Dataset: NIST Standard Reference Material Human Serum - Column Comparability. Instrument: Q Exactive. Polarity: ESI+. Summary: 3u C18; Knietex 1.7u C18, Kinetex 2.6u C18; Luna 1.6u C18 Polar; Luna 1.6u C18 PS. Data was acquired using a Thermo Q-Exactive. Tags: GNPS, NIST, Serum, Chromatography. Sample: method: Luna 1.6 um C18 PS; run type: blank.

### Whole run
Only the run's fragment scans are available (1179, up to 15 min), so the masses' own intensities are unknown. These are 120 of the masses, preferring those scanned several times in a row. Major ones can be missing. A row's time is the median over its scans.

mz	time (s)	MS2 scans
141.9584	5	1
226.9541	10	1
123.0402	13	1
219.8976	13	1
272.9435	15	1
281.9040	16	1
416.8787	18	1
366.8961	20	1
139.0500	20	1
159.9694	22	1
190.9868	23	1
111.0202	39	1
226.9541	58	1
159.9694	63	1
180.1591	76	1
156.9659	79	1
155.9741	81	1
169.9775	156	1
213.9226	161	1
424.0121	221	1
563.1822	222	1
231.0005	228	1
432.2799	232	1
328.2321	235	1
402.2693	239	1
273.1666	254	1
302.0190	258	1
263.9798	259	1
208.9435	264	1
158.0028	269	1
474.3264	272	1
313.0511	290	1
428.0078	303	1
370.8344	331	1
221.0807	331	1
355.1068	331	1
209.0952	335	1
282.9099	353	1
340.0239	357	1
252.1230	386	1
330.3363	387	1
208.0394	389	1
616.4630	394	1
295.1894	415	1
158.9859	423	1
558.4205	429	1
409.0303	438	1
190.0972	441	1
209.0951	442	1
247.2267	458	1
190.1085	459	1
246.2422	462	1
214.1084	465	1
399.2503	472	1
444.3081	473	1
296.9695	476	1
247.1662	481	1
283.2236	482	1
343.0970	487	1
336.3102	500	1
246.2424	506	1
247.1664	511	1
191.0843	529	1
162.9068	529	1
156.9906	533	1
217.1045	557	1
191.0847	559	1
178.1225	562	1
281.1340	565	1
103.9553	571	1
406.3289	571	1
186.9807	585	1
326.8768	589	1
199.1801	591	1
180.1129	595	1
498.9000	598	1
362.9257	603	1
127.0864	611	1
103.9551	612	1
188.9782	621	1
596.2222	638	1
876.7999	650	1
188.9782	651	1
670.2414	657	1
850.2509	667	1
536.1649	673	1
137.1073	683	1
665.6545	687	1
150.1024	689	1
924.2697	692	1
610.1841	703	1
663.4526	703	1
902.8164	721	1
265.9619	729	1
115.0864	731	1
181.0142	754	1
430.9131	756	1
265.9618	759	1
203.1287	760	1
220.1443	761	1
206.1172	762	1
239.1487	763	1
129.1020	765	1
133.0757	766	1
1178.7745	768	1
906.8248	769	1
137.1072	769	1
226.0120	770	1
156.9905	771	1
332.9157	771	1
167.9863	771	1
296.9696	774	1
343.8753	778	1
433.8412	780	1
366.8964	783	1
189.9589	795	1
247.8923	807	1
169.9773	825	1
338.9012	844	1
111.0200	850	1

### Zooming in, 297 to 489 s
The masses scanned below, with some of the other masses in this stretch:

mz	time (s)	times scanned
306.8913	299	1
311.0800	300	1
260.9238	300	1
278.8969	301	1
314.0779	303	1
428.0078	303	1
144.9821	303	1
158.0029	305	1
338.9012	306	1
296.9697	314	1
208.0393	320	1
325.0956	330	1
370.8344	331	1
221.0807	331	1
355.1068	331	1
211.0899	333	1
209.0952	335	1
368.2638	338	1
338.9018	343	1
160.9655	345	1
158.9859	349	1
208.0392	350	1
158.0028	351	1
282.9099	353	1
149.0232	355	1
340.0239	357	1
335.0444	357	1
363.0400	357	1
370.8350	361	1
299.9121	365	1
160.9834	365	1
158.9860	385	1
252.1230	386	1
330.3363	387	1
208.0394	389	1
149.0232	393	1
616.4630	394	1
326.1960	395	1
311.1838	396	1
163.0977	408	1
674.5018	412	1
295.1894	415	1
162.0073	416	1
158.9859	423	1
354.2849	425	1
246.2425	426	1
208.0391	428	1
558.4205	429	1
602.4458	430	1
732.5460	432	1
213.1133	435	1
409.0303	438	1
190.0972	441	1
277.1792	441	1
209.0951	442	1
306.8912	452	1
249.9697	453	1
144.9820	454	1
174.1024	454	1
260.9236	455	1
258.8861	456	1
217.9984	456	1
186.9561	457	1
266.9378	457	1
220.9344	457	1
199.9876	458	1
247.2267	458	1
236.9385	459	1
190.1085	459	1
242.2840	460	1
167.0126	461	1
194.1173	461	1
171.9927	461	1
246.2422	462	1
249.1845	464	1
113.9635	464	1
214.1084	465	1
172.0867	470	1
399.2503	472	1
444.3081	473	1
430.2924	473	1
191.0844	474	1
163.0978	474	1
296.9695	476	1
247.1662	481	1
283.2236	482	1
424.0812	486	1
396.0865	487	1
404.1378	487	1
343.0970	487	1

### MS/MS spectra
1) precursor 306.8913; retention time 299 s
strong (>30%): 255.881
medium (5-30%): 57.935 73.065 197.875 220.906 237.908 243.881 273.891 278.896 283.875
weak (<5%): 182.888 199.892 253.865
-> Likely inorganic or metal-containing ion. Estimated probability 0.80.

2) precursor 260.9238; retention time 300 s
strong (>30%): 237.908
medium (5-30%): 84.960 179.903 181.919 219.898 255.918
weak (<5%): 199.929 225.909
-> Likely inorganic or metal-containing ion. Estimated probability 0.80.

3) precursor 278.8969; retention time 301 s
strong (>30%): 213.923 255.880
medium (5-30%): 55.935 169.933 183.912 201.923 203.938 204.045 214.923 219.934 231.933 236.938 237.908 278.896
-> Likely inorganic or metal-containing ion. Estimated probability 0.80.

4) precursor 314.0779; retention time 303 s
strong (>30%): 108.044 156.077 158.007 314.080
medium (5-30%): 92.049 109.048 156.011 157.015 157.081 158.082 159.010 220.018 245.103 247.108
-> Not annotated.

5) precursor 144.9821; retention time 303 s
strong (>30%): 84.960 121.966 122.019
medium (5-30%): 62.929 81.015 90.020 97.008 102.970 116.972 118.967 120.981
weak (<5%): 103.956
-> Likely inorganic or metal-containing ion. Estimated probability 0.80.

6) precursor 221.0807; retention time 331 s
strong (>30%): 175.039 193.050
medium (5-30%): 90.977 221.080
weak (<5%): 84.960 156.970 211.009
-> Composition C12H13O4+; not identified further. Estimated probability 1.00.

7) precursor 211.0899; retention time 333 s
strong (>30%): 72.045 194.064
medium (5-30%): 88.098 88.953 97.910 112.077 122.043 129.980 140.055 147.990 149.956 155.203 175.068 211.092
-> Losses from the precursor: NH3 to 194.064. Formula candidates: C10H15N2OS+ 0.51. The first would be C10H14N2OS as [M+H]+.

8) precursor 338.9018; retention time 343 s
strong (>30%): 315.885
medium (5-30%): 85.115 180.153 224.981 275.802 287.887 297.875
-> Likely inorganic or metal-containing ion. Estimated probability 0.80.

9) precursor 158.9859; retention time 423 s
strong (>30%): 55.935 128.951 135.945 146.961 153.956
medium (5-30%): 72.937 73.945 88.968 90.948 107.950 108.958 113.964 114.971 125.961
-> Likely inorganic or metal-containing ion. Estimated probability 0.80.

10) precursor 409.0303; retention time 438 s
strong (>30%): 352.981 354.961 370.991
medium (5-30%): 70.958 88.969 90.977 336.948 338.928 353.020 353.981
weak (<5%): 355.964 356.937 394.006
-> Likely inorganic or metal-containing ion. Estimated probability 0.80.

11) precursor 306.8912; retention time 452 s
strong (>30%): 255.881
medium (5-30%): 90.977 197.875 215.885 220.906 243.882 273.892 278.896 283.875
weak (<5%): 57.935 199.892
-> Likely inorganic or metal-containing ion. Estimated probability 0.80.

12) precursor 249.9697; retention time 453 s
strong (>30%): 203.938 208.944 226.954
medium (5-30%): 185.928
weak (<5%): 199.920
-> Likely inorganic or metal-containing ion. Estimated probability 0.80.

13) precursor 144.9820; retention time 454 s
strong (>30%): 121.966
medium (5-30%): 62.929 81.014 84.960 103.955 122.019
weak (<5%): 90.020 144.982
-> Likely inorganic or metal-containing ion. Estimated probability 0.80.

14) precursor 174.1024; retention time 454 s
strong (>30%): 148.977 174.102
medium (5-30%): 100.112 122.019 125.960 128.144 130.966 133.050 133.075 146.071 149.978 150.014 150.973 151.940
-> Losses from the precursor: C2H4 to 146.071. Best ion formula, uncertain: C10H12N3+. This spectrum alone may not be enough to confirm it.

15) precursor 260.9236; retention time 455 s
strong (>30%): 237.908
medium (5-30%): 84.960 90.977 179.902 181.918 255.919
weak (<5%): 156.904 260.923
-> Likely inorganic or metal-containing ion. Estimated probability 0.80.

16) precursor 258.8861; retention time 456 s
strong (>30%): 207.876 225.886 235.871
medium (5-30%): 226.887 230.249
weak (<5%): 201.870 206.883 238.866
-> Reads as iron adduct ion (Fe2C4H5NO5+). Estimated probability 0.76.

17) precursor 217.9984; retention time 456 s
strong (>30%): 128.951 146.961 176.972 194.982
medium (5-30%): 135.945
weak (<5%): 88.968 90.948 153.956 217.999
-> Likely inorganic or metal-containing ion. Estimated probability 0.80.

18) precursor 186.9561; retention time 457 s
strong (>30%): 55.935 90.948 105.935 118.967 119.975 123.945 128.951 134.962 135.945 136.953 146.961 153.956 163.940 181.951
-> Likely inorganic or metal-containing ion. Estimated probability 0.80.

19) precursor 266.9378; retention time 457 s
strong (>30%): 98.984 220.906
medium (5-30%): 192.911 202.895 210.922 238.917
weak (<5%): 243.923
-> Likely inorganic or metal-containing ion. Estimated probability 0.80.

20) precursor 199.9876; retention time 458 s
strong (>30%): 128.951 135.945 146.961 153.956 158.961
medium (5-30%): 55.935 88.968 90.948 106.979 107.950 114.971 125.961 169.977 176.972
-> Likely inorganic or metal-containing ion. Estimated probability 0.80.

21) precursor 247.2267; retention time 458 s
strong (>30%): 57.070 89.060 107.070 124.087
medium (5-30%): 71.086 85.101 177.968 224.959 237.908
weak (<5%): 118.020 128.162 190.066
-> Composition C14H31O3+; not identified further. Estimated probability 0.99. Class: Organooxygen compounds.

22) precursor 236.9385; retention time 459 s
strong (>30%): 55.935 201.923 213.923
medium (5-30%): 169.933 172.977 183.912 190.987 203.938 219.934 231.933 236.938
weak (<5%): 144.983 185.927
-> Likely inorganic or metal-containing ion. Estimated probability 0.80.

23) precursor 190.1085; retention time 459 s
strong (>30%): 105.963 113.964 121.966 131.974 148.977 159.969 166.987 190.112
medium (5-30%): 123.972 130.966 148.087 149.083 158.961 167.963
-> No confident match or formula.

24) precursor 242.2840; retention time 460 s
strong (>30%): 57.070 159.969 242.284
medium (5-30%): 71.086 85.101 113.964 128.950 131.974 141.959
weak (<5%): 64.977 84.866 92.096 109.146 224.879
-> Composition C16H36N+; not identified further. This scan alone may not settle the call.

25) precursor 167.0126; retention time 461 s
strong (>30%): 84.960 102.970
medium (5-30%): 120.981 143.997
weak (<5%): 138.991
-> Likely inorganic or metal-containing ion. Estimated probability 0.80.

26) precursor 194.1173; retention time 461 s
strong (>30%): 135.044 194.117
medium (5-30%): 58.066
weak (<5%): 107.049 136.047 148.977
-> Losses from the precursor: C3H9N to 135.044. C11H16NO2+; most likely C11H16NO2 as [M]+. No structure assigned. Estimated probability 0.87.
Candidates for C11H16NO2 [M]+, with the chance of each: 0.55 (4-carboxyphenyl)methyl-trimethylazanium, C[N+](C)(C)Cc1ccc(C(=O)O)cc1 | 0.06 (3-carboxyphenyl)methyl-trimethylazanium, C[N+](C)(C)Cc1cccc(C(=O)O)c1 | 0.39 none of these

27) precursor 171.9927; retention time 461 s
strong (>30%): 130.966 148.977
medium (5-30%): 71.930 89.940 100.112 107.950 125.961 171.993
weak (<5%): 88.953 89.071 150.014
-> Likely inorganic or metal-containing ion. Estimated probability 0.80.

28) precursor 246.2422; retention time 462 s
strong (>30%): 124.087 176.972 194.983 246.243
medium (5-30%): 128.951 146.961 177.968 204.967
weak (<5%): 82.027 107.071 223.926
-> Composition C14H32NO2+; not identified further. This scan alone may not settle the call.

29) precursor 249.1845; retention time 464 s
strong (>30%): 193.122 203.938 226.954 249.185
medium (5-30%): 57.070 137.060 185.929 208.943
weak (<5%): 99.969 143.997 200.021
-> Losses from the precursor: C4H8 to 193.122. Best ion formula, uncertain: C16H25O2+.

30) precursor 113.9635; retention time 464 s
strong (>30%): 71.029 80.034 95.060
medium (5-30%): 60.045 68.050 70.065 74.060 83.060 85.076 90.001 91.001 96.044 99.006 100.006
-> Not annotated.

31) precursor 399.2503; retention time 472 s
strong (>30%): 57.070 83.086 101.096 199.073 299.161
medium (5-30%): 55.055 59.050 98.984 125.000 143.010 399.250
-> Composition C18H40O7P+; not identified further. Estimated probability 1.00. Class: Organic phosphoric acids and derivatives.

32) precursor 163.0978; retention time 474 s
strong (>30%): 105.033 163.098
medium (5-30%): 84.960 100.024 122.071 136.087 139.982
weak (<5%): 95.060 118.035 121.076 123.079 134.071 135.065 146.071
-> Best ion formula, uncertain: C8H11N4+. Estimated probability 0.78.

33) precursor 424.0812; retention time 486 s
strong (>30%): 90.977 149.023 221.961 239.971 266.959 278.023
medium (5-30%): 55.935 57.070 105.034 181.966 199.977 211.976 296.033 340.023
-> Likely inorganic or metal-containing ion. Estimated probability 0.80.

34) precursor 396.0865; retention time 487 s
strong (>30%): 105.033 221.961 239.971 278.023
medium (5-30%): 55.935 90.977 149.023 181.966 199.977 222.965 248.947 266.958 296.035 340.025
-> Likely inorganic or metal-containing ion. Estimated probability 0.80.

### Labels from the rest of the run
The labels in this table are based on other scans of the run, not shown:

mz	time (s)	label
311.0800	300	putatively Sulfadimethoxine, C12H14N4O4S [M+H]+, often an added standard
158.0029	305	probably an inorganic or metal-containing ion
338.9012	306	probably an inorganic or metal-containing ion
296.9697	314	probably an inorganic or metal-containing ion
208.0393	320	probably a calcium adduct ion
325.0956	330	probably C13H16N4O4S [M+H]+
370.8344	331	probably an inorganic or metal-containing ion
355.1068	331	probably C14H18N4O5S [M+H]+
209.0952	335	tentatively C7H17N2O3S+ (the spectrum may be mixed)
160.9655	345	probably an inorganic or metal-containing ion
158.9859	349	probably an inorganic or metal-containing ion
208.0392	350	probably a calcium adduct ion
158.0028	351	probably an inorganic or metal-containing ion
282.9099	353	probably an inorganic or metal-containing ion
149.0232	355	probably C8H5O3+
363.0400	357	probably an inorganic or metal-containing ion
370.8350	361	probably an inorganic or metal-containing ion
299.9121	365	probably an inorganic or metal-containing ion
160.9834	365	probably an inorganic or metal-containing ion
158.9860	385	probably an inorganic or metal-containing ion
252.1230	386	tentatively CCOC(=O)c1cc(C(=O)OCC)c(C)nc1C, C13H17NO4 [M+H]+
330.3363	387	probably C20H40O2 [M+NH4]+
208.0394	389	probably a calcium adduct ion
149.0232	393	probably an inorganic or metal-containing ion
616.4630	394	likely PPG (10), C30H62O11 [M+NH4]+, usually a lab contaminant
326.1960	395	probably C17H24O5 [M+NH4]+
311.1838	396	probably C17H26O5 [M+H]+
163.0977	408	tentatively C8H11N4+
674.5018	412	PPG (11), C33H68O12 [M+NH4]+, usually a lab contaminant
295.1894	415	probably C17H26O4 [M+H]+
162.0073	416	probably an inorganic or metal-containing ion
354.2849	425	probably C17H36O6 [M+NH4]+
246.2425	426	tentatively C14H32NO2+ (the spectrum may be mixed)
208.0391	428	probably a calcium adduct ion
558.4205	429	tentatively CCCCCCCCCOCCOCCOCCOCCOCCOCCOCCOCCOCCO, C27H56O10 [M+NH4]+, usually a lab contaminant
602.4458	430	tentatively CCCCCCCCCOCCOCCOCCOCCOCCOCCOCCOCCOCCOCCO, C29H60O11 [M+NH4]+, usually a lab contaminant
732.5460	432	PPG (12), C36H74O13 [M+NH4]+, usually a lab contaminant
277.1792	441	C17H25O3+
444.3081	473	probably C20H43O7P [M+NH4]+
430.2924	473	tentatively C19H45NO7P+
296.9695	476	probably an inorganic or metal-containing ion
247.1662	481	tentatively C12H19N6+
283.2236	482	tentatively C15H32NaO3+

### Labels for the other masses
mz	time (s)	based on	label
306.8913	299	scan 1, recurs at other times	probably an inorganic or metal-containing ion (perhaps background, or a peak's tail)
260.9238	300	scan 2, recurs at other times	probably an inorganic or metal-containing ion (perhaps background, or a peak's tail)
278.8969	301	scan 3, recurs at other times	probably an inorganic or metal-containing ion (perhaps background, or a peak's tail)
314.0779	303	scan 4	unknown
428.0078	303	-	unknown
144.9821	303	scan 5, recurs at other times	probably an inorganic or metal-containing ion (perhaps background, or a peak's tail)
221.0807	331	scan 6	C12H13O4+
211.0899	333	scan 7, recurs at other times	unknown (perhaps background, or a peak's tail)
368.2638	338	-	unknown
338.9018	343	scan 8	probably an inorganic or metal-containing ion
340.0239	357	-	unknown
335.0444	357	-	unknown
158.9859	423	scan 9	probably an inorganic or metal-containing ion
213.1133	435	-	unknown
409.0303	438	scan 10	probably an inorganic or metal-containing ion
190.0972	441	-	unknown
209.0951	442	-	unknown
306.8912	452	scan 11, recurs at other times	probably an inorganic or metal-containing ion (perhaps background, or a peak's tail)
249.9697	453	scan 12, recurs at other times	probably an inorganic or metal-containing ion (perhaps background, or a peak's tail)
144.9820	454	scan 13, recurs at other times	probably an inorganic or metal-containing ion (perhaps background, or a peak's tail)
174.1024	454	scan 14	tentatively C10H12N3+
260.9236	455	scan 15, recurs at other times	probably an inorganic or metal-containing ion (perhaps background, or a peak's tail)
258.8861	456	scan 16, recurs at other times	probably an iron adduct ion (perhaps background, or a peak's tail)
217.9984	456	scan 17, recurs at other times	probably an inorganic or metal-containing ion (perhaps background, or a peak's tail)
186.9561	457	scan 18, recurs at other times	probably an inorganic or metal-containing ion (perhaps background, or a peak's tail)
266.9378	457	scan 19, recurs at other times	probably an inorganic or metal-containing ion (perhaps background, or a peak's tail)
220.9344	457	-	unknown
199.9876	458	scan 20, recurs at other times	probably an inorganic or metal-containing ion (perhaps background, or a peak's tail)
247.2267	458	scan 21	C14H31O3+
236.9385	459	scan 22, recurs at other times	probably an inorganic or metal-containing ion (perhaps background, or a peak's tail)
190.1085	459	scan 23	unknown
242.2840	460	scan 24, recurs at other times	probably C16H36N+ (perhaps background, or a peak's tail)
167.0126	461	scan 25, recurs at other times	probably an inorganic or metal-containing ion (perhaps background, or a peak's tail)
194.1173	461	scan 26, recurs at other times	probably C11H16NO2 [M]+ (perhaps background, or a peak's tail)
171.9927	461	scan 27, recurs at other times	probably an inorganic or metal-containing ion (perhaps background, or a peak's tail)
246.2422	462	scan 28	probably C14H32NO2+
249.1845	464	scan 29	tentatively C16H25O2+
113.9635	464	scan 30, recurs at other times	unknown (perhaps background, or a peak's tail)
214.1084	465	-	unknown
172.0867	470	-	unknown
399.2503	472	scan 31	C18H40O7P+
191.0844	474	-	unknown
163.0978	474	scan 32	tentatively C8H11N4+
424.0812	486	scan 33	probably an inorganic or metal-containing ion
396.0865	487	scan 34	probably an inorganic or metal-containing ion
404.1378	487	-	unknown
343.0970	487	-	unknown